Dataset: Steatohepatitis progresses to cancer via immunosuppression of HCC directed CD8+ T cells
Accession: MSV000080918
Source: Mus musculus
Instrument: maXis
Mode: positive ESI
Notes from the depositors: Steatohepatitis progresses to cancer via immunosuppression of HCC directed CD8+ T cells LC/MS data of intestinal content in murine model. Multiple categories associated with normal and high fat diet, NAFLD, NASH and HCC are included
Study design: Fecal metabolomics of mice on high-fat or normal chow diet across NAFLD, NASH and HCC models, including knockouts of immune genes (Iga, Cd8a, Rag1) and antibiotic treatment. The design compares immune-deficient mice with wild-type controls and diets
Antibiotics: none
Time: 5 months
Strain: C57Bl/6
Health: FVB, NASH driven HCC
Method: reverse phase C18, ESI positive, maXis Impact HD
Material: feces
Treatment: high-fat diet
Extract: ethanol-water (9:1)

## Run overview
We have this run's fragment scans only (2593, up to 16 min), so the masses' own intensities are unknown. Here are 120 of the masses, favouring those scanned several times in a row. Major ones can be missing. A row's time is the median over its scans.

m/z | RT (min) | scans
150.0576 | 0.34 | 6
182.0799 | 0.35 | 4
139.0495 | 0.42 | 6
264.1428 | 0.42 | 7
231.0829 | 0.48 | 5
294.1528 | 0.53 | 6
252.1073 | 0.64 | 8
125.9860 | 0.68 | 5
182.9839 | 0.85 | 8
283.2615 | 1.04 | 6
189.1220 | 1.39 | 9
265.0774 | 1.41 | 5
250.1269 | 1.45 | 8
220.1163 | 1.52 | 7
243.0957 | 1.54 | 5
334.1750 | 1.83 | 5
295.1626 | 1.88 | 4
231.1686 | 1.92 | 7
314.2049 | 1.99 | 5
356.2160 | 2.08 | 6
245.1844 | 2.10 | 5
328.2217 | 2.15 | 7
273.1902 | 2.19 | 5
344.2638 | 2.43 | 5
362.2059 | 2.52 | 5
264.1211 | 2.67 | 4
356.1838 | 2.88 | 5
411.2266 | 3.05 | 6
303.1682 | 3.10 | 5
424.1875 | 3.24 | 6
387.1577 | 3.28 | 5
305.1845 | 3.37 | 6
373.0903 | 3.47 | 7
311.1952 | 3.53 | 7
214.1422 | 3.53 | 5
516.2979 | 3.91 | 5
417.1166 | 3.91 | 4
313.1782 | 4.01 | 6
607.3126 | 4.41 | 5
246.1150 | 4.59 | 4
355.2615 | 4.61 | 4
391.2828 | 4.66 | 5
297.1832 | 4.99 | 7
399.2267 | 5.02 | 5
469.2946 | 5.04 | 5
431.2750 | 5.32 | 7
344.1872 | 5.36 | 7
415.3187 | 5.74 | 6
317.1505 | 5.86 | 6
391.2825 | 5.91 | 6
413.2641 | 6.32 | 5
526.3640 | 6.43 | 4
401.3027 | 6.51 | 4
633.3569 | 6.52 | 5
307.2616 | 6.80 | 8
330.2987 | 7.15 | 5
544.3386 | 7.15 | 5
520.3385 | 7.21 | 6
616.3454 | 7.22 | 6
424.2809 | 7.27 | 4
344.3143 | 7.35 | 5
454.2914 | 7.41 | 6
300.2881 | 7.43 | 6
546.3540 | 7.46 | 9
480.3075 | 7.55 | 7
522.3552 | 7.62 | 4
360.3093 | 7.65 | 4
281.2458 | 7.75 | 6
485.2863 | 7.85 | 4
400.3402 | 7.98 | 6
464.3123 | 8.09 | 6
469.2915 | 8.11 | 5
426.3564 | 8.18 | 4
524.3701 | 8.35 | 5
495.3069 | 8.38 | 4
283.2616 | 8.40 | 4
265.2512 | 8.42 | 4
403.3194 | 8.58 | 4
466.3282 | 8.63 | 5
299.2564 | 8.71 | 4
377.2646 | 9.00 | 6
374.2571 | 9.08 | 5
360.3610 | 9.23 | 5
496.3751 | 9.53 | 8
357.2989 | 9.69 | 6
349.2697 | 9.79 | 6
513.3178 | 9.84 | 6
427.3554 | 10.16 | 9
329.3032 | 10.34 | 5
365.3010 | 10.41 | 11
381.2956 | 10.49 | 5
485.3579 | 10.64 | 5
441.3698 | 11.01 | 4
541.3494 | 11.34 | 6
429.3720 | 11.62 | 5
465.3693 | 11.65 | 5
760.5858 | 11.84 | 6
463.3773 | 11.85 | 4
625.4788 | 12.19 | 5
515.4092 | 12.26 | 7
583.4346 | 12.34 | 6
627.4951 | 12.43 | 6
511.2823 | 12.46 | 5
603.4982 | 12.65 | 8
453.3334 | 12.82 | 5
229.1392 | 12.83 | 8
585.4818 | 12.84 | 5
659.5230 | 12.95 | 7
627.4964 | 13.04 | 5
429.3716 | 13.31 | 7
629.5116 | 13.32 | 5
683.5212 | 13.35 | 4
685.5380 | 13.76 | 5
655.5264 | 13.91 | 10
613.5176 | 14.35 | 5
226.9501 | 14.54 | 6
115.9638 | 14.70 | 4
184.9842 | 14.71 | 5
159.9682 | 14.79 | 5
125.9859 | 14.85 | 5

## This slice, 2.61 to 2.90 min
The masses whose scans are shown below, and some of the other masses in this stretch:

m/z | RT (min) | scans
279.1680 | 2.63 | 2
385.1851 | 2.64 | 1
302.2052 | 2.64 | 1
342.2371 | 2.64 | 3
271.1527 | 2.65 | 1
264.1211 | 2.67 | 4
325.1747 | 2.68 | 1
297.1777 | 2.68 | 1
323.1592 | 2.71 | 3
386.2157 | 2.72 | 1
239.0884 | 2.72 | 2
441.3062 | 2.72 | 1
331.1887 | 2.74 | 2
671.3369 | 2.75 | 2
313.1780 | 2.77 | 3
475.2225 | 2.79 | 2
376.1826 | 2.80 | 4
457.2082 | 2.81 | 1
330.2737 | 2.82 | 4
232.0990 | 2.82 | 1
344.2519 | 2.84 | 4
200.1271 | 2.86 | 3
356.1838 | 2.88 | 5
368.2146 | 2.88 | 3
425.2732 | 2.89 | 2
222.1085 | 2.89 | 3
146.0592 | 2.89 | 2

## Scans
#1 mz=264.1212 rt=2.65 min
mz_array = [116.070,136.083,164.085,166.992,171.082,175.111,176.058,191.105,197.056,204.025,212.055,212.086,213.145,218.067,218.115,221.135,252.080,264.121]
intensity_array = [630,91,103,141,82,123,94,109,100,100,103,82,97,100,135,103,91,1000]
Ion formula probably C14H18NO4+. This scan alone may not settle the call.

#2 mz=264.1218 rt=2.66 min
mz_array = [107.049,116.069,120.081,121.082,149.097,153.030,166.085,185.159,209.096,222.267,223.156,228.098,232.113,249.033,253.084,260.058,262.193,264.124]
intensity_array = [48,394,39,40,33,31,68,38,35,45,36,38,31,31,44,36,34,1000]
Ion C14H18NO4+, likely [M+H]+ of C14H17NO4; structure open. This scan alone may not settle the call. Confidence 0.78.
Peak assignments: 107.049 C7H7O+ (C7H11NO3 lost); 116.069 C5H10NO2+ (C9H8O2 lost); 120.081 C8H10N+ (C6H8O4 lost); 166.085 C9H12NO2+ (C5H6O2 lost); 228.098 C14H14NO2+ (2 H2O lost); 264.124 precursor

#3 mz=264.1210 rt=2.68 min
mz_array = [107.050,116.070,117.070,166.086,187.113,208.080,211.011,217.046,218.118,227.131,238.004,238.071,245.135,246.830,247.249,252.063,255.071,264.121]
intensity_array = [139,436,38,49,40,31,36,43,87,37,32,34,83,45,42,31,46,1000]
Ion C14H18NO4+, likely [M+H]+ of C14H17NO4; structure open. This scan alone may not settle the call. Confidence 0.78.
Peak assignments: 107.050 C7H7O+ (C7H11NO3 lost); 116.070 C5H10NO2+ (C9H8O2 lost); 166.086 C9H12NO2+ (C5H6O2 lost); 218.118 C13H16NO2+ (CH2O2 lost); 264.121 precursor

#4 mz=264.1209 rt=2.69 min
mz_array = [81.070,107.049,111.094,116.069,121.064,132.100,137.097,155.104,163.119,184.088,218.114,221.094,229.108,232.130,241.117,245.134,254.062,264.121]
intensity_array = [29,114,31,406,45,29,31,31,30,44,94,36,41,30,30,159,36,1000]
Ion C14H18NO4+, likely [M+H]+ of C14H17NO4; structure open. This scan alone may not settle the call. Confidence 0.74.
Peak assignments: 81.070 C6H9+ (C8H9NO4 lost); 107.049 C7H7O+ (C7H11NO3 lost); 116.069 C5H10NO2+ (C9H8O2 lost); 121.064 C8H9O+ (C6H9NO3 lost); 132.100 C6H14NO2+ (C8H4O2 lost); 137.097 C9H13O+ (C5H5NO3 lost); 155.104 C9H15O2+ (C5H3NO2 lost); 264.121 precursor

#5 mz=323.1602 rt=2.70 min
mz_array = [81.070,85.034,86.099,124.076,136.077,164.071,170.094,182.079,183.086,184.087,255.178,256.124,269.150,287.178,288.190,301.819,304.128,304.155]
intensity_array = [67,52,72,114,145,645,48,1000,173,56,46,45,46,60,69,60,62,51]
Ion formula probably C16H23N2O5+. Confidence 0.51.
Peak assignments: 81.070 C6H9+; 124.076 C7H10NO+ (C9H13NO4 lost); 136.077 C8H10NO+ (C8H13NO4 lost); 164.071 C9H10NO2+ (C7H13NO3 lost); 170.094 C12H12N+ (C4H11NO5 lost); 182.079 C9H12NO3+ (C7H11NO2 lost); 269.150 C13H21N2O4+ (C3H2O lost)

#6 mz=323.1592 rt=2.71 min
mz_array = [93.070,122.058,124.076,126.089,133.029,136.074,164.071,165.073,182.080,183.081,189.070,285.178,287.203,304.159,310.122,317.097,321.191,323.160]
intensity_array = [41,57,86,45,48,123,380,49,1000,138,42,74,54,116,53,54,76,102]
Ion formula probably C16H23N2O5+. Confidence 0.51.
Peak assignments: 93.070 C7H9+; 122.058 C7H8NO+; 124.076 C7H10NO+ (C9H13NO4 lost); 133.029 C8H5O2+ (C8H18N2O3 lost); 136.074 C8H10NO+ (C8H13NO4 lost); 164.071 C9H10NO2+ (C7H13NO3 lost); 182.080 C9H12NO3+ (C7H11NO2 lost); 189.070 C15H9+; 323.160 precursor

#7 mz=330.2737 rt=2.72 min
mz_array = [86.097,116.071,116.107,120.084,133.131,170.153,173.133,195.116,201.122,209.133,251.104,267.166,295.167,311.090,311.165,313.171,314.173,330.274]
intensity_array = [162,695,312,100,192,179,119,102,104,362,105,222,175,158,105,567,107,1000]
Small ions: 133.131 C6H17N2O+, 116.071 C5H10NO2+, 86.097 C5H12N+. Possible markers: 86.097 (leucine or isoleucine immonium).

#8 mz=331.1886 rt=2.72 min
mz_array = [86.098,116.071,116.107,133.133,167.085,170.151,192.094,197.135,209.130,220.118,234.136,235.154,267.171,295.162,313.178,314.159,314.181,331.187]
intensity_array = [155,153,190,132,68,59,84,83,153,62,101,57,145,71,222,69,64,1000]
Losses from the precursor: NH3 to 314.159, H2O to 313.178, CH2O2 + H2O to 267.171. Small ions: 133.133 C6H17N2O+, 116.071 C5H10NO2+.

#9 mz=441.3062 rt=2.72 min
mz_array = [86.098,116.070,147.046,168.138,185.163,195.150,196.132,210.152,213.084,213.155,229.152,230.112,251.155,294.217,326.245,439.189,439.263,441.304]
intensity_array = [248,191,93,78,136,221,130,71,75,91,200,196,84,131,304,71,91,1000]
Ion C22H41N4O5+, likely [M+H]+ of C22H40N4O5; structure open. This scan alone may not settle the call. Confidence 0.87.
Peak assignments: 86.098 C5H12N+; 116.070 C5H10NO2+; 168.138 C10H18NO+; 185.163 C10H21N2O+; 195.150 C11H19N2O+; 196.132 C11H18NO2+; 213.084 C9H13N2O4+; 229.152 C11H21N2O3+; 230.112 C9H16N3O4+; 441.304 precursor

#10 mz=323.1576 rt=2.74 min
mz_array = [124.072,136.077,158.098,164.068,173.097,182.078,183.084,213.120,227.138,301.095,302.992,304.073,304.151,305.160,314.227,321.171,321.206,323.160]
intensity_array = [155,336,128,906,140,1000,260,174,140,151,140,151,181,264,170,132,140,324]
Ion formula probably C16H23N2O5+. This scan alone may not settle the call.

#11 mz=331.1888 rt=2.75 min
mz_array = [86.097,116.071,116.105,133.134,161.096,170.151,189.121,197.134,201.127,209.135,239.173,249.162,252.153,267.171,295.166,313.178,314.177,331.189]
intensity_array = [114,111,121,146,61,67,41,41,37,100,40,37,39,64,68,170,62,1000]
Losses from the precursor: H2O to 313.178, 2 H2O to 295.166, CH2O2 + H2O to 267.171. Small ions: 133.134 C6H17N2O+, 116.071 C5H10NO2+, 86.097 C5H12N+. Possible markers: 86.097 (leucine or isoleucine immonium).

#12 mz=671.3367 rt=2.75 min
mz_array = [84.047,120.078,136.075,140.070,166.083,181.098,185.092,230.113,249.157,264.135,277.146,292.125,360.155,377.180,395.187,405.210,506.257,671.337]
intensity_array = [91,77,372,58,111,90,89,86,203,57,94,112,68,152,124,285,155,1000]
Formula candidates: C32H51N2O13+, score 0.08.

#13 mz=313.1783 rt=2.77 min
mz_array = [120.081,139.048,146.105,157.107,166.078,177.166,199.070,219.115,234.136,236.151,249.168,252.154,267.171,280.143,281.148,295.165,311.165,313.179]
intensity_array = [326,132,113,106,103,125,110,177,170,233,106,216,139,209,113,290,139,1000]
Losses from the precursor: H2O to 295.165, CH4O to 281.148, CH2O2 to 267.171. Formula candidates: C15H25N2O5+, score 0.22.

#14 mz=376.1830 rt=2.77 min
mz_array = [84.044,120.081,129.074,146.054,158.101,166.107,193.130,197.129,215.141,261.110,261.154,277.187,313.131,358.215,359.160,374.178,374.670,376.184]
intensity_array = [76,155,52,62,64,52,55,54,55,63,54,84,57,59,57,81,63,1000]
Ion formula probably C19H26N3O5+. This scan alone may not settle the call. Confidence 0.71.
Peak assignments: 84.044 C4H6NO+; 120.081 C8H10N+; 146.054 C4H8N3O3+; 166.107 C6H16NO4+; 197.129 C10H17N2O2+ (C9H9NO3 lost); 215.141 C15H19O+ (C4H7N3O4 lost); 261.110 C15H17O4+ (C4H9N3O lost); 277.187 C16H25N2O2+ (C3HNO3 lost); 359.160 C19H23N2O5+ (NH3 lost); 376.184 precursor

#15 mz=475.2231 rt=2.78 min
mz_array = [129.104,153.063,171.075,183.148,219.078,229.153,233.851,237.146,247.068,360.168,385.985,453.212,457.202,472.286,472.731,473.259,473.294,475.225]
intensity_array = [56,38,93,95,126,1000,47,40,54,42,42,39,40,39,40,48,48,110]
Ion C20H35N4O7S+, likely [M+H]+ of C20H34N4O7S; structure open. This scan alone may not settle the call. Confidence 0.92.
Structure candidates for C20H34N4O7S [M+H]+, most likely first: CCC(C)C(NC(=O)C1CCCN1C(=O)C(CCSC)NC(=O)C(N)CC(=O)O)C(=O)O (in silico), p=8%; CSCCC(NC(=O)C(N)CC(=O)O)C(=O)N1CCCC1C(=O)NC(CC(C)C)C(=O)O (in silico), p=3%; not listed, p=89%
Peak assignments: 171.075 C7H11N2O3+; 183.148 C10H19N2O+; 229.153 C11H21N2O3+; 475.225 precursor

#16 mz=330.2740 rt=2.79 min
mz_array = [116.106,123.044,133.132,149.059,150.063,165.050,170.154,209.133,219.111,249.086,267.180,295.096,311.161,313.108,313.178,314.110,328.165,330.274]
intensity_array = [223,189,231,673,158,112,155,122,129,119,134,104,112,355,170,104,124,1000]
Small ions: 170.154 C10H20NO+, 133.132 C6H17N2O+.

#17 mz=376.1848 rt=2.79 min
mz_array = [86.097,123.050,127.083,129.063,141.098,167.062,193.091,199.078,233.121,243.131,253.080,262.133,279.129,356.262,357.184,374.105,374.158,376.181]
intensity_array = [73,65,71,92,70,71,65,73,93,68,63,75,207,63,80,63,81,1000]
Ion formula probably C19H26N3O5+. This scan alone may not settle the call.

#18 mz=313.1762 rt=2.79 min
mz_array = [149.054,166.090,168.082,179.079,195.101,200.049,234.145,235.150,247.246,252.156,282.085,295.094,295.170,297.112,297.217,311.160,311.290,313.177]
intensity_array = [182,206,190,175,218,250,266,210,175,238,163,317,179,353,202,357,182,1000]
Ion formula probably C20H25O3+. This scan alone may not settle the call. Much of the strong signal is not assigned to this ion.

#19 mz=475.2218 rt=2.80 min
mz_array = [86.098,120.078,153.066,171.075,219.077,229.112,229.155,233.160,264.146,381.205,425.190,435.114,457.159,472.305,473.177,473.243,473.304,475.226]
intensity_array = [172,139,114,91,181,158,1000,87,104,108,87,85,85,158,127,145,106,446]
Ion C20H35N4O7S+, likely [M+H]+ of C20H34N4O7S; structure open. This scan alone may not settle the call. Confidence 0.92.
Structure candidates for C20H34N4O7S [M+H]+, most likely first: CCC(C)C(NC(=O)C1CCCN1C(=O)C(CCSC)NC(=O)C(N)CC(=O)O)C(=O)O (in silico), p=8%; CSCCC(NC(=O)C(N)CC(=O)O)C(=O)N1CCCC1C(=O)NC(CC(C)C)C(=O)O (in silico), p=3%; not listed, p=89%
Peak assignments: 86.098 C5H12N+; 153.066 C7H9N2O2+; 171.075 C7H11N2O3+; 229.155 C11H21N2O3+; 233.160 C9H21N4O3+; 264.146 C17H18N3+

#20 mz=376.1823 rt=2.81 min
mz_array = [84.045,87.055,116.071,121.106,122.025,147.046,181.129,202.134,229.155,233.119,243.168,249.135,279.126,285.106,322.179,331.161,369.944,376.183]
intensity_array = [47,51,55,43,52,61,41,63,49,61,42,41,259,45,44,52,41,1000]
Ion formula probably C19H26N3O5+. This scan alone may not settle the call. Confidence 0.54.
Peak assignments: 84.045 C4H6NO+; 87.055 C3H7N2O+; 116.071 C5H10NO2+; 249.135 C17H17N2+; 331.161 C18H23N2O4+ (CH3NO lost); 376.183 precursor

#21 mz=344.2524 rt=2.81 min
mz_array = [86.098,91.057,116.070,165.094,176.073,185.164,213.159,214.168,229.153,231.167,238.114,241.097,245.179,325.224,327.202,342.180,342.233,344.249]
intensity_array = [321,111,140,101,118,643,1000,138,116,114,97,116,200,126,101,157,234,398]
Ion C17H34N3O4+, likely [M+H]+ of C17H33N3O4; structure open. This scan alone may not settle the call. Confidence 0.74.
Structure candidates for C17H33N3O4 [M+H]+, most likely first: Ile-Val-Ile, CCC(C)C(N)C(=O)NC(C(=O)NC(C(=O)O)C(C)CC)C(C)C, p=15%; Leu-Val-Ile, CCC(C)C(NC(=O)C(NC(=O)C(N)CC(C)C)C(C)C)C(=O)O, p=6%; Leu-Val-Leu, CC(C)CC(N)C(=O)NC(C(=O)NC(CC(C)C)C(=O)O)C(C)C, p=4%; Val-Ile-Ile, CCC(C)C(NC(=O)C(NC(=O)C(N)C(C)C)C(C)CC)C(=O)O, p=4%; Ile-Val-Leu, CCC(C)C(N)C(=O)NC(C(=O)NC(CC(C)C)C(=O)O)C(C)C, p=4%; not listed, p=67%
Peak assignments: 116.070 C5H10NO2+; 185.164 C10H21N2O+ (C7H13NO3 lost); 213.159 C11H21N2O2+ (C6H13NO2 lost); 229.153 C11H21N2O3+ (C6H13NO lost); 231.167 C11H23N2O3+ (C6H11NO lost); 344.249 precursor

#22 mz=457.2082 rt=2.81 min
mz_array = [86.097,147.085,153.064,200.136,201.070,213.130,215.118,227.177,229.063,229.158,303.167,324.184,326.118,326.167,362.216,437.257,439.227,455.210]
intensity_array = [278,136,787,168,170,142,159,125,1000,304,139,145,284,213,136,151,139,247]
Small ions: 86.097 C5H12N+. Possible markers: 86.097 (leucine or isoleucine immonium).

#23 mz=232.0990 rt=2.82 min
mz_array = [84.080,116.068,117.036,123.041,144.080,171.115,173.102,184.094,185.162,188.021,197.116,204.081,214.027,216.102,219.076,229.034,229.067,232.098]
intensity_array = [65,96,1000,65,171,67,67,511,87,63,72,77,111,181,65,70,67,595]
Ion formula probably C10H18NO3S+. Confidence 0.61.
Structure candidates for C10H17NO3S [M+H]+, most likely first: 1-(4-methylsulfanylbutanoyl)pyrrolidine-2-carboxylic acid, CSCCCC(=O)N1CCCC1C(=O)O, p=21%; S-methylcaptopril, CSCC(C)C(=O)N1CCCC1C(=O)O, p=5%; not listed, p=74%
Peak assignments: 84.080 C5H10N+ (C5H8O3S lost); 117.036 C5H9OS+ (C5H9NO2 lost); 144.080 C10H10N+; 232.098 precursor

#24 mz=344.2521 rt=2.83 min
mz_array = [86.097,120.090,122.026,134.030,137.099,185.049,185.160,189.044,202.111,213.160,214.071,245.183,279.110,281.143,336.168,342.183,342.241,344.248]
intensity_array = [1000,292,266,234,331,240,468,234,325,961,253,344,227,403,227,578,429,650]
Ion formula probably C17H34N3O4+. This scan alone may not settle the call.

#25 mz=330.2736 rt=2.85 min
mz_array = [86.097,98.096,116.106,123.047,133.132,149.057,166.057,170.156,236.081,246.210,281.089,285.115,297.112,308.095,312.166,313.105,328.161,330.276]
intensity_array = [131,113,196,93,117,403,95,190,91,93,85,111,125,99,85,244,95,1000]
Small ions: 133.132 C6H17N2O+, 98.096 C6H12N+, 86.097 C5H12N+. Possible markers: 86.097 (leucine or isoleucine immonium).

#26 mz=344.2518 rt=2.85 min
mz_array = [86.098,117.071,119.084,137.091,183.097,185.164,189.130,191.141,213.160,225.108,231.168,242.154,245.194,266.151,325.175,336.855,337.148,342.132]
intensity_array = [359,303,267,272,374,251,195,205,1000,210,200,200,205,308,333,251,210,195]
Ion formula probably C17H34N3O4+. This scan alone may not settle the call.

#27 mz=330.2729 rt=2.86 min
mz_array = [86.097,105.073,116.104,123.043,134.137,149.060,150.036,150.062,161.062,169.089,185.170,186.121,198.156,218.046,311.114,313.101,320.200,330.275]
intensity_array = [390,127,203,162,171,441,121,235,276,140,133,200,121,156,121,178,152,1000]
Small ions: 86.097 C5H12N+. Possible markers: 86.097 (leucine or isoleucine immonium).

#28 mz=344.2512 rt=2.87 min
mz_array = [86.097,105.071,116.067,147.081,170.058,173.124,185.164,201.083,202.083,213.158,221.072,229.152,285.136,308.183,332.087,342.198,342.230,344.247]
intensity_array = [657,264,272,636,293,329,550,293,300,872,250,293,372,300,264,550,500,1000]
Small ions: 86.097 C5H12N+. Possible markers: 86.097 (leucine or isoleucine immonium).

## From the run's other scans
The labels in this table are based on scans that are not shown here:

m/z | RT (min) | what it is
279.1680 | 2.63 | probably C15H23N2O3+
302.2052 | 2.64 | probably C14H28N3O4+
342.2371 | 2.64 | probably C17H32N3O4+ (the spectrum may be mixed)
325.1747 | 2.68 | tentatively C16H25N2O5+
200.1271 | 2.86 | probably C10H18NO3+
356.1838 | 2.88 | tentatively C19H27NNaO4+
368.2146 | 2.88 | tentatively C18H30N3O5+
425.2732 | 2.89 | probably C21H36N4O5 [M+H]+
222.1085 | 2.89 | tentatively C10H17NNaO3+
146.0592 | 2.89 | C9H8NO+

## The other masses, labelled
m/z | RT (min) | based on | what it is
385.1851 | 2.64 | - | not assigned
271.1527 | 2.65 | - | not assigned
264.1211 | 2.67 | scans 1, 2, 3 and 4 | probably C14H17NO4 [M+H]+
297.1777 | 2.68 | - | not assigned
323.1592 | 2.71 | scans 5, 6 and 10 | tentatively C16H23N2O5+
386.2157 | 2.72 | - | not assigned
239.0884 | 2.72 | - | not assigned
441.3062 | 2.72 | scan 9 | probably C22H40N4O5 [M+H]+
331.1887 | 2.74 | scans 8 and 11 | not assigned
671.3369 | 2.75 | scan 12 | not assigned
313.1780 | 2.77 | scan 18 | tentatively C20H25O3+ (the spectrum may be mixed)
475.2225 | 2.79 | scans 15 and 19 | probably C20H34N4O7S [M+H]+
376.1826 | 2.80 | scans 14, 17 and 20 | tentatively C19H26N3O5+
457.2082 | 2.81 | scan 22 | not assigned
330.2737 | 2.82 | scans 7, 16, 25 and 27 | not assigned
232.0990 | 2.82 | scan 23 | tentatively C10H18NO3S+
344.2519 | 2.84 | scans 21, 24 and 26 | probably C17H33N3O4 [M+H]+